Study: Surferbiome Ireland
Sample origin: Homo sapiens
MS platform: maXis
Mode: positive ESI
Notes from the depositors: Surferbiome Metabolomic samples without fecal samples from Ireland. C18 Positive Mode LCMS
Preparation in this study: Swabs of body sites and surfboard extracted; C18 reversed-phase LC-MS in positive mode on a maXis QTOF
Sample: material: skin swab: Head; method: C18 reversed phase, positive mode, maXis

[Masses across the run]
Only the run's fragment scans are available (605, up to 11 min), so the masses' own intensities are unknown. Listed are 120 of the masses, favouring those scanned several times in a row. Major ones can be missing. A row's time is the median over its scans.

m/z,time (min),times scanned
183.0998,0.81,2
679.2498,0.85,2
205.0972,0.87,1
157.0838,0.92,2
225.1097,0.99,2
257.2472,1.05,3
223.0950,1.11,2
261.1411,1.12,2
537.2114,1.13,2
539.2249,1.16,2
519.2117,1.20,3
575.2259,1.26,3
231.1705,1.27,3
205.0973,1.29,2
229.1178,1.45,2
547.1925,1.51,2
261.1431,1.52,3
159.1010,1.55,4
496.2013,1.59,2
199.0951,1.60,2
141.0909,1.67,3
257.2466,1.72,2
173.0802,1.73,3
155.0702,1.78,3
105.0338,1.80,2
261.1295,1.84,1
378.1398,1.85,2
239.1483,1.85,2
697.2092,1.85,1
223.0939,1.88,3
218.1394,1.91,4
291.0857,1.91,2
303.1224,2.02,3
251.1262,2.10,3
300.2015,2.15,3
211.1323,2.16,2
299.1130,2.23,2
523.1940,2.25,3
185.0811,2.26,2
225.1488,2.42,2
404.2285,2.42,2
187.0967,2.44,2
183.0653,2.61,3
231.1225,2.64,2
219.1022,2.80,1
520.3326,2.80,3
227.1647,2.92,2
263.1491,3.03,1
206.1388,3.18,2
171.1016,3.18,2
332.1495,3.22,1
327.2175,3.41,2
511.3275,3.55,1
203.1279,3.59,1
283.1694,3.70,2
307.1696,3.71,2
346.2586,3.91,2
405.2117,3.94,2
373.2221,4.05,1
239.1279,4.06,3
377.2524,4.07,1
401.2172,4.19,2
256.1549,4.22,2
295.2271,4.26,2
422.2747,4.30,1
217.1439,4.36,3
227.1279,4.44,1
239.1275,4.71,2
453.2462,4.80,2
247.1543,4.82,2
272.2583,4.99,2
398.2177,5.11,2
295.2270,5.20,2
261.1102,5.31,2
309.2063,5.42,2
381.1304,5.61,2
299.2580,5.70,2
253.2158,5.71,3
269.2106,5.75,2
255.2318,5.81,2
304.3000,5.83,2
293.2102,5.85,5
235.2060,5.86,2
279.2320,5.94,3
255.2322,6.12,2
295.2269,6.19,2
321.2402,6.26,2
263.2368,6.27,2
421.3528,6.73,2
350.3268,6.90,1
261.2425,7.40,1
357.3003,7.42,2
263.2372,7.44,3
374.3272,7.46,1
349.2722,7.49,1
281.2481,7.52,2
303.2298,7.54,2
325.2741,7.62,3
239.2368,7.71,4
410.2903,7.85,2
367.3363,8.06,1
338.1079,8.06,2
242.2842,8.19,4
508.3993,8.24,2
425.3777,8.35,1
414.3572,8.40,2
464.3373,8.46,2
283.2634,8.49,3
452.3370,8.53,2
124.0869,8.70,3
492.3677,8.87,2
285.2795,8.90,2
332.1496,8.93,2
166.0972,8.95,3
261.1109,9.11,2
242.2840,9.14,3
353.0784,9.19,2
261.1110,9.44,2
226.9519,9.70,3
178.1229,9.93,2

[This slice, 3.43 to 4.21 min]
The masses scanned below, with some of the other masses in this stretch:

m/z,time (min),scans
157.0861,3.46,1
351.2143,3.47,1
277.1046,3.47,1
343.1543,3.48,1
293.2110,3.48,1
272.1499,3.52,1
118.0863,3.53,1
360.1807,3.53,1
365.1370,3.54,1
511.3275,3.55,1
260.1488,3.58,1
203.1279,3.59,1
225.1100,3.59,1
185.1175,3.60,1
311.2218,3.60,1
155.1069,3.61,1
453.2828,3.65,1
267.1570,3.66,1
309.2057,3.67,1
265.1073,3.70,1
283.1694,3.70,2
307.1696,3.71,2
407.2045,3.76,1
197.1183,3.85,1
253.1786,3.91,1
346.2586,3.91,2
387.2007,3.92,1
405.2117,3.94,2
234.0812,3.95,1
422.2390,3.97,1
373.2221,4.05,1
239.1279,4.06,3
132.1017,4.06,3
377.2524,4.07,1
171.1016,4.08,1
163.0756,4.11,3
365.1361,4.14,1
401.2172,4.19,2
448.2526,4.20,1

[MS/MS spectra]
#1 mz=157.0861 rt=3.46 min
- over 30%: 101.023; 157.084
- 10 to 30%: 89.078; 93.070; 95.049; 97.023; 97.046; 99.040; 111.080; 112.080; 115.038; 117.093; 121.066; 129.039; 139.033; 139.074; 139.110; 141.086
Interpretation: Mass differences fit H2O to 139.074, 2 H2O to 121.066, CH2O2 to 111.080, C4H8 to 101.023. Fragments with one fitting formula: 101.023 C4H5O3+, 93.070 C7H9+.

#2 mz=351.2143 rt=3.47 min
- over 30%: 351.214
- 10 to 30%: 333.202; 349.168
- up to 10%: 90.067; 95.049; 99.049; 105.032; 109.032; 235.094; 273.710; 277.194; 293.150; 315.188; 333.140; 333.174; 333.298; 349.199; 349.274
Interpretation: Ion formula probably C18H32NaO5+. This ion alone may not settle the call.

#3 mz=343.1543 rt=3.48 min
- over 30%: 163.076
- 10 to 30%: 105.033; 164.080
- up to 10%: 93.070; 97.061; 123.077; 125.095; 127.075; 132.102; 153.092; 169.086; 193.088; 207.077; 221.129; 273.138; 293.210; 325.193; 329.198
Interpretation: [M+H]+ of C20H22O5; probably Di(propylene glycol) dibenzoate, CC(COCC(C)OC(=O)c1ccccc1)OC(=O)c1ccccc1 or a near isomer.
Possible structures for C20H22O5 [M+H]+ (probability):
Di(propylene glycol) dibenzoate, CC(COCC(C)OC(=O)c1ccccc1)OC(=O)c1ccccc1: 0.43
3-(3-benzoyloxypropoxy)propyl benzoate, O=C(OCCCOCCCOC(=O)c1ccccc1)c1ccccc1: 0.06
2-(2-benzoyloxypropoxy)propyl benzoate, CC(COC(=O)c1ccccc1)OCC(C)OC(=O)c1ccccc1: 0.06
none of these: 0.45
Fragment ions:
m/z 93.070 C7H9+
m/z 105.033 C7H5O+
m/z 125.095 C8H13O+
m/z 127.075 C7H11O2+
m/z 163.076 C10H11O2+
m/z 169.086 C9H13O3+

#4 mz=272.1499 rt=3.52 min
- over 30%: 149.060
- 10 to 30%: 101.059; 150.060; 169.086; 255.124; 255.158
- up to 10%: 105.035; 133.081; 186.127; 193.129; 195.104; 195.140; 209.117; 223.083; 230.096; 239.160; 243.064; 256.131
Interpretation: Ion formula probably C13H22NO5+.
Possible structures for C13H18O5 [M+NH4]+ (probability):
2-[2-(2-hydroxyethoxy)ethoxy]ethyl benzoate, O=C(OCCOCCOCCO)c1ccccc1: 0.20
none of these: 0.80
Fragment ions:
m/z 101.059 C5H9O2+
m/z 149.060 C9H9O2+
m/z 169.086 C9H13O3+
m/z 209.117 C12H17O3+

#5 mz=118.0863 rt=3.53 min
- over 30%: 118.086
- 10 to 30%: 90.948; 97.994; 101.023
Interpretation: Ion formula probably C5H12NO2+.

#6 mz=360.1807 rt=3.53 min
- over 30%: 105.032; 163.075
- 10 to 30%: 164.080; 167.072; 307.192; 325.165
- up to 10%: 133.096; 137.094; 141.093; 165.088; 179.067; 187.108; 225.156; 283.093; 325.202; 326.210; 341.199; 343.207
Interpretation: Ion formula probably C20H26NO5+.
Possible structures for C20H22O5 [M+NH4]+ (probability):
Di(propylene glycol) dibenzoate, CC(COCC(C)OC(=O)c1ccccc1)OC(=O)c1ccccc1: 0.21
2-(2-benzoyloxypropoxy)propyl benzoate, CC(COC(=O)c1ccccc1)OCC(C)OC(=O)c1ccccc1: 0.03
none of these: 0.76
Fragment ions:
m/z 163.075 C10H11O2+
m/z 167.072 C12H9N+•

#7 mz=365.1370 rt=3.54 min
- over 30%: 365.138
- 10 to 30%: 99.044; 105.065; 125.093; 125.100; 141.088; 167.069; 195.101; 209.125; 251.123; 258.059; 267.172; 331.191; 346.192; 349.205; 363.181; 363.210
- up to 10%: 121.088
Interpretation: The ion is C20H22NaO5+. This ion alone may not settle the call.

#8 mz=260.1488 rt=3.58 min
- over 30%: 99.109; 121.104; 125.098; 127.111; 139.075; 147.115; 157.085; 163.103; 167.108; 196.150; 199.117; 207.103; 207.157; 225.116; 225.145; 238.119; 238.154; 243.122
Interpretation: Ion formula probably C12H22NO5+. A better scan would help confirm this. Some main peaks are unassigned, so the spectrum may be mixed.

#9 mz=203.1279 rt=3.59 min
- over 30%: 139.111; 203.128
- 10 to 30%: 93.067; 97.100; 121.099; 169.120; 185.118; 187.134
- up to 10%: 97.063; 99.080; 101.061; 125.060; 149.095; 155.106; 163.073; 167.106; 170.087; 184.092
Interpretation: C10H19O4+; most likely C10H18O4 as [M+H]+. No structure assigned.
Fragment ions:
m/z 97.100 C7H13+
m/z 99.080 C6H11O+
m/z 125.060 C7H9O2+
m/z 139.111 C9H15O+
m/z 149.095 C10H13O+
m/z 155.106 C9H15O2+
m/z 167.106 C10H15O2+
m/z 185.118 C10H17O3+
m/z 203.128 precursor

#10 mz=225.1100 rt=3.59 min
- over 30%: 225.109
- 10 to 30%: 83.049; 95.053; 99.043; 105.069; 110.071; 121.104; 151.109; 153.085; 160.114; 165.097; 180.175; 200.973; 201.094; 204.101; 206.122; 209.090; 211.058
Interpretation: Elutes with scan 9, and together they fit one molecule, C10H18O4, as [M+H]+ there and [M+Na]+ here. So this ion is probably C10H18NaO4+.

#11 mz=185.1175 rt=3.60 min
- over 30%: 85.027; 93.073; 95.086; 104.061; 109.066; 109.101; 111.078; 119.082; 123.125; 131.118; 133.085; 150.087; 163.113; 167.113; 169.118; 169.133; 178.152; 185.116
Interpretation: C10H17O3+; most likely C10H16O3 as [M+H]+. No structure assigned. Some main peaks are unassigned, so the spectrum may be mixed.

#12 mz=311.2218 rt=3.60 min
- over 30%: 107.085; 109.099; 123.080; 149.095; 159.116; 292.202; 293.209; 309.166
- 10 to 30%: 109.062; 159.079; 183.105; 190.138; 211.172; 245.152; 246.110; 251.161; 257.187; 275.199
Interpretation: Ion formula probably C18H31O4+.

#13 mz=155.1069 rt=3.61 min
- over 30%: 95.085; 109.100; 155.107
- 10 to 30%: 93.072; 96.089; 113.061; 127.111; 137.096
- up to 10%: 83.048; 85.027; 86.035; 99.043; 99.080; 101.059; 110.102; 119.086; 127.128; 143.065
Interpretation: C9H15O2+; most likely C9H14O2 as [M+H]+. No structure assigned. Likely class: Lactones. A better scan would help confirm this.
Possible structures for C9H14O2 [M+H]+ (probability):
Octahydrocoumarin, trans-(-)-, O=C1CCC2CCCCC2O1: 0.30
5-pent-1-enyloxolan-2-one, CCCC=CC1CCC(=O)O1: 0.16
5-(3-methylbut-1-enyl)oxolan-2-one, CC(C)C=CC1CCC(=O)O1: 0.04
5-(2,2-dimethylcyclopropyl)oxolan-2-one, CC1(C)CC1C1CCC(=O)O1: 0.03
none of these: 0.47
Fragment ions:
m/z 83.048 C5H7O+
m/z 95.085 C7H11+
m/z 99.043 C5H7O2+
m/z 99.080 C6H11O+
m/z 101.059 C5H9O2+
m/z 119.086 C9H11+
m/z 127.111 C8H15O+
m/z 137.096 C9H13O+
m/z 155.107 precursor

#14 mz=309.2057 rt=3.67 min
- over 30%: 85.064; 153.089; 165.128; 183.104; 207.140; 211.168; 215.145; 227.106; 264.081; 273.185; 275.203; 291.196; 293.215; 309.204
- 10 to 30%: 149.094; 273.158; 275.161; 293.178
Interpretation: Appears at about the same time as scan 13, and together they fit one molecule, C9H14O2, as [M+H]+ there and [2M+H]+ here. So this ion is probably C18H29O4+.

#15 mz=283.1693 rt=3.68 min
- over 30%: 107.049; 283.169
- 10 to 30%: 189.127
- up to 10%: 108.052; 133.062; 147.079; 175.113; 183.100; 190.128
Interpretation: Ion formula probably C19H23O2+. A better scan would help confirm this.
Fragment ions:
m/z 107.049 C7H7O+
m/z 189.127 C13H17O+
m/z 283.169 precursor

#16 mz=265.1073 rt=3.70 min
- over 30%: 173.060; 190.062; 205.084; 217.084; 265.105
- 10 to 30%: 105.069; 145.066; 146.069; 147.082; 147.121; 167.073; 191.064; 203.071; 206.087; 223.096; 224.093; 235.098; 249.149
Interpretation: The ion is C14H17O5+. A better scan would help confirm this.

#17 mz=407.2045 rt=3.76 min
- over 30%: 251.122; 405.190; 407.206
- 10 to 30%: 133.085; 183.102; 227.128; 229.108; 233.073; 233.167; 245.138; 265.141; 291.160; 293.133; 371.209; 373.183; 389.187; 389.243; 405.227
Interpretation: Ion formula probably C20H32NaO7+. The call may need more than this one scan.

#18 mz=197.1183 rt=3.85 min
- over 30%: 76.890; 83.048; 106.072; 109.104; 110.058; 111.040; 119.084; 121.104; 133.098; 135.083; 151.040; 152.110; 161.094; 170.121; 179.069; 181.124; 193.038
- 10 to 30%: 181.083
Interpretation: The ion is C11H17O3+. A better scan would help confirm this. Some main peaks are unassigned, so the spectrum may be mixed.

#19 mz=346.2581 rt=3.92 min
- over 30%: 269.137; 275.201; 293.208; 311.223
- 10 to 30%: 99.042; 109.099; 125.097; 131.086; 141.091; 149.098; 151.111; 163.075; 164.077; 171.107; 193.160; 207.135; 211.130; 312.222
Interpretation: Ion formula probably C18H36NO5+. A better scan would help confirm this.

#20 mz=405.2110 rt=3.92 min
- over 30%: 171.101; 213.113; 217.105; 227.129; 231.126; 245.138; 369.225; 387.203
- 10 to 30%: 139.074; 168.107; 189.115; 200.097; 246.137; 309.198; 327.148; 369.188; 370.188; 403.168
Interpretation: The ion is C19H33O9+. A better scan would help confirm this.

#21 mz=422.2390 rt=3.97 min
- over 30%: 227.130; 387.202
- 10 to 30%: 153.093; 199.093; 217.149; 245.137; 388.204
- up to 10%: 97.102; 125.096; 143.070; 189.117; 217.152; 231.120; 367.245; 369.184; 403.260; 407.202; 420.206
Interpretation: The ion is C19H36NO9+. This ion alone may not settle the call.
Fragment ions:
m/z 125.096 C8H13O+
m/z 143.070 C7H11O3+
m/z 227.130 C15H17NO+•
m/z 245.137 C12H21O5+
m/z 387.202 C19H31O8+

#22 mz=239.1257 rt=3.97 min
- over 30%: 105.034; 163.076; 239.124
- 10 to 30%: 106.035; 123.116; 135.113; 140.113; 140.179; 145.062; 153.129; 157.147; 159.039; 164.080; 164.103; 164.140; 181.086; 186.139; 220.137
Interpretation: C11H20NaO4+; most likely C11H20O4 as [M+Na]+. No structure assigned.

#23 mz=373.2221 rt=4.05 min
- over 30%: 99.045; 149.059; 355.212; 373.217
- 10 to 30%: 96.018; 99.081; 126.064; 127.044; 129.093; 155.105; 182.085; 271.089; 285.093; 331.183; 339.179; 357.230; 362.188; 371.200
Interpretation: Ion formula probably C19H33O7+. This ion alone may not settle the call. Some main peaks are unassigned, so the spectrum may be mixed.

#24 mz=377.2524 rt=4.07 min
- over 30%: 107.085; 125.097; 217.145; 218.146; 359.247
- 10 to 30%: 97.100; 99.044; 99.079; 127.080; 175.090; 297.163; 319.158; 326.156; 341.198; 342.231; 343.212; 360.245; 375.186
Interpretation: Ion formula probably C19H37O7+. A better scan would help confirm this. Some main peaks are unassigned, so the spectrum may be mixed.

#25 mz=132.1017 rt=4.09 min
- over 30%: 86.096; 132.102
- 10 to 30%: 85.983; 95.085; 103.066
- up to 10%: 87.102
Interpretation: C6H14NO2+; most likely C6H13NO2 as [M+H]+. No structure assigned. Likely class: Carboxylic acids and derivatives.
Possible structures for C6H13NO2 [M+H]+ (probability):
Leucine, CC(C)CC(N)C(=O)O: 0.26
Isoleucine, CCC(C)C(N)C(=O)O: 0.04
none of these: 0.70
Fragment ions:
m/z 86.096 C5H12N+
m/z 132.102 precursor

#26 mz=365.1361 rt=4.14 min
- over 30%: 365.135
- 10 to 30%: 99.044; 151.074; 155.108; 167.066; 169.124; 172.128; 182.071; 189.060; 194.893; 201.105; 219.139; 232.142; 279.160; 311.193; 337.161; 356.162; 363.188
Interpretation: The ion is C20H22NaO5+. This ion alone may not settle the call.

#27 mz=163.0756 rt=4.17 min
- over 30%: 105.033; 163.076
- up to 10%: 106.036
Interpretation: The ion is C10H11O2+. A better scan would help confirm this.
Possible structures for C10H10O2 [M+H]+ (probability):
Benzoylacetone, CC(=O)CC(=O)c1ccccc1: 0.26
Allyl benzoate, C=CCOC(=O)c1ccccc1: 0.18
none of these: 0.56
Fragment ions:
m/z 105.033 C7H5O+
m/z 163.076 precursor

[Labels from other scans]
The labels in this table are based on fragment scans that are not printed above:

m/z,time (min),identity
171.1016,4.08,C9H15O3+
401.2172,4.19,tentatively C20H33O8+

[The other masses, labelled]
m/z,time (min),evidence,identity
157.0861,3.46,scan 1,unlabelled
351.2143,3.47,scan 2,tentatively C18H32NaO5+
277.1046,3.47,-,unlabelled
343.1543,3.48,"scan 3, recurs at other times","likely Di(propylene glycol) dibenzoate or an isomer, C20H22O5 [M+H]+, usually a lab contaminant (perhaps background, or a peak's tail)"
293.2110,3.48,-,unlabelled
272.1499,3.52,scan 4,tentatively C13H22NO5+
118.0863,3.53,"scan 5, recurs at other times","tentatively C5H12NO2+ (perhaps background, or a peak's tail)"
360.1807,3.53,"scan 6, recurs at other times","tentatively C20H26NO5+ (perhaps background, or a peak's tail)"
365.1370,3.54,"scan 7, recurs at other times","probably C20H22NaO5+ (perhaps background, or a peak's tail)"
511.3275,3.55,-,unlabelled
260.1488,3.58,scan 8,tentatively C12H22NO5+ (the spectrum may be mixed)
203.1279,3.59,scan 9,probably C10H18O4 [M+H]+
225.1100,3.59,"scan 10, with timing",probably [M+Na]+ of the molecule that gives 203.1279 (C10H18O4)
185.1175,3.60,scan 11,probably C10H16O3 [M+H]+ (the spectrum may be mixed)
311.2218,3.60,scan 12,tentatively C18H31O4+
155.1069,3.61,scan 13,probably C9H14O2 [M+H]+
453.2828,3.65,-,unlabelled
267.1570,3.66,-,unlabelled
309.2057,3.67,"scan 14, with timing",probably [2M+H]+ of the molecule that gives 155.1069 (C9H14O2)
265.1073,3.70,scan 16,probably C14H17O5+
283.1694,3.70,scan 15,tentatively C19H23O2+
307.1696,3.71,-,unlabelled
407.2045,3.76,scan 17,tentatively C20H32NaO7+
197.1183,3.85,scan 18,probably C11H17O3+ (the spectrum may be mixed)
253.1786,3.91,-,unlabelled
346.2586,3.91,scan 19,tentatively C18H36NO5+
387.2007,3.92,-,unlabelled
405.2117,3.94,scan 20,probably C19H33O9+
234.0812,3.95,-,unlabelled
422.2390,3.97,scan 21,probably C19H36NO9+
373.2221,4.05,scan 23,tentatively C19H33O7+ (the spectrum may be mixed)
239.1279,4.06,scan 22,probably C11H20O4 [M+Na]+
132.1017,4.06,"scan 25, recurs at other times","probably C6H13NO2 [M+H]+ (perhaps background, or a peak's tail)"
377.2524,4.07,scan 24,tentatively C19H37O7+ (the spectrum may be mixed)
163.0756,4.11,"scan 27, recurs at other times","probably C10H11O2+ (perhaps background, or a peak's tail)"
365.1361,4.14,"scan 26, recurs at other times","probably C20H22NaO5+ (perhaps background, or a peak's tail)"
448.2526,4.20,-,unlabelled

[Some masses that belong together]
- At 3.59 min, 2 masses probably come from one molecule, C10H18O4: 203.1279 [M+H]+ and 225.1100 [M+Na]+.
- At 3.61 min, 2 masses probably come from one molecule, C9H14O2: 155.1069 [M+H]+ and 309.2057 [2M+H]+.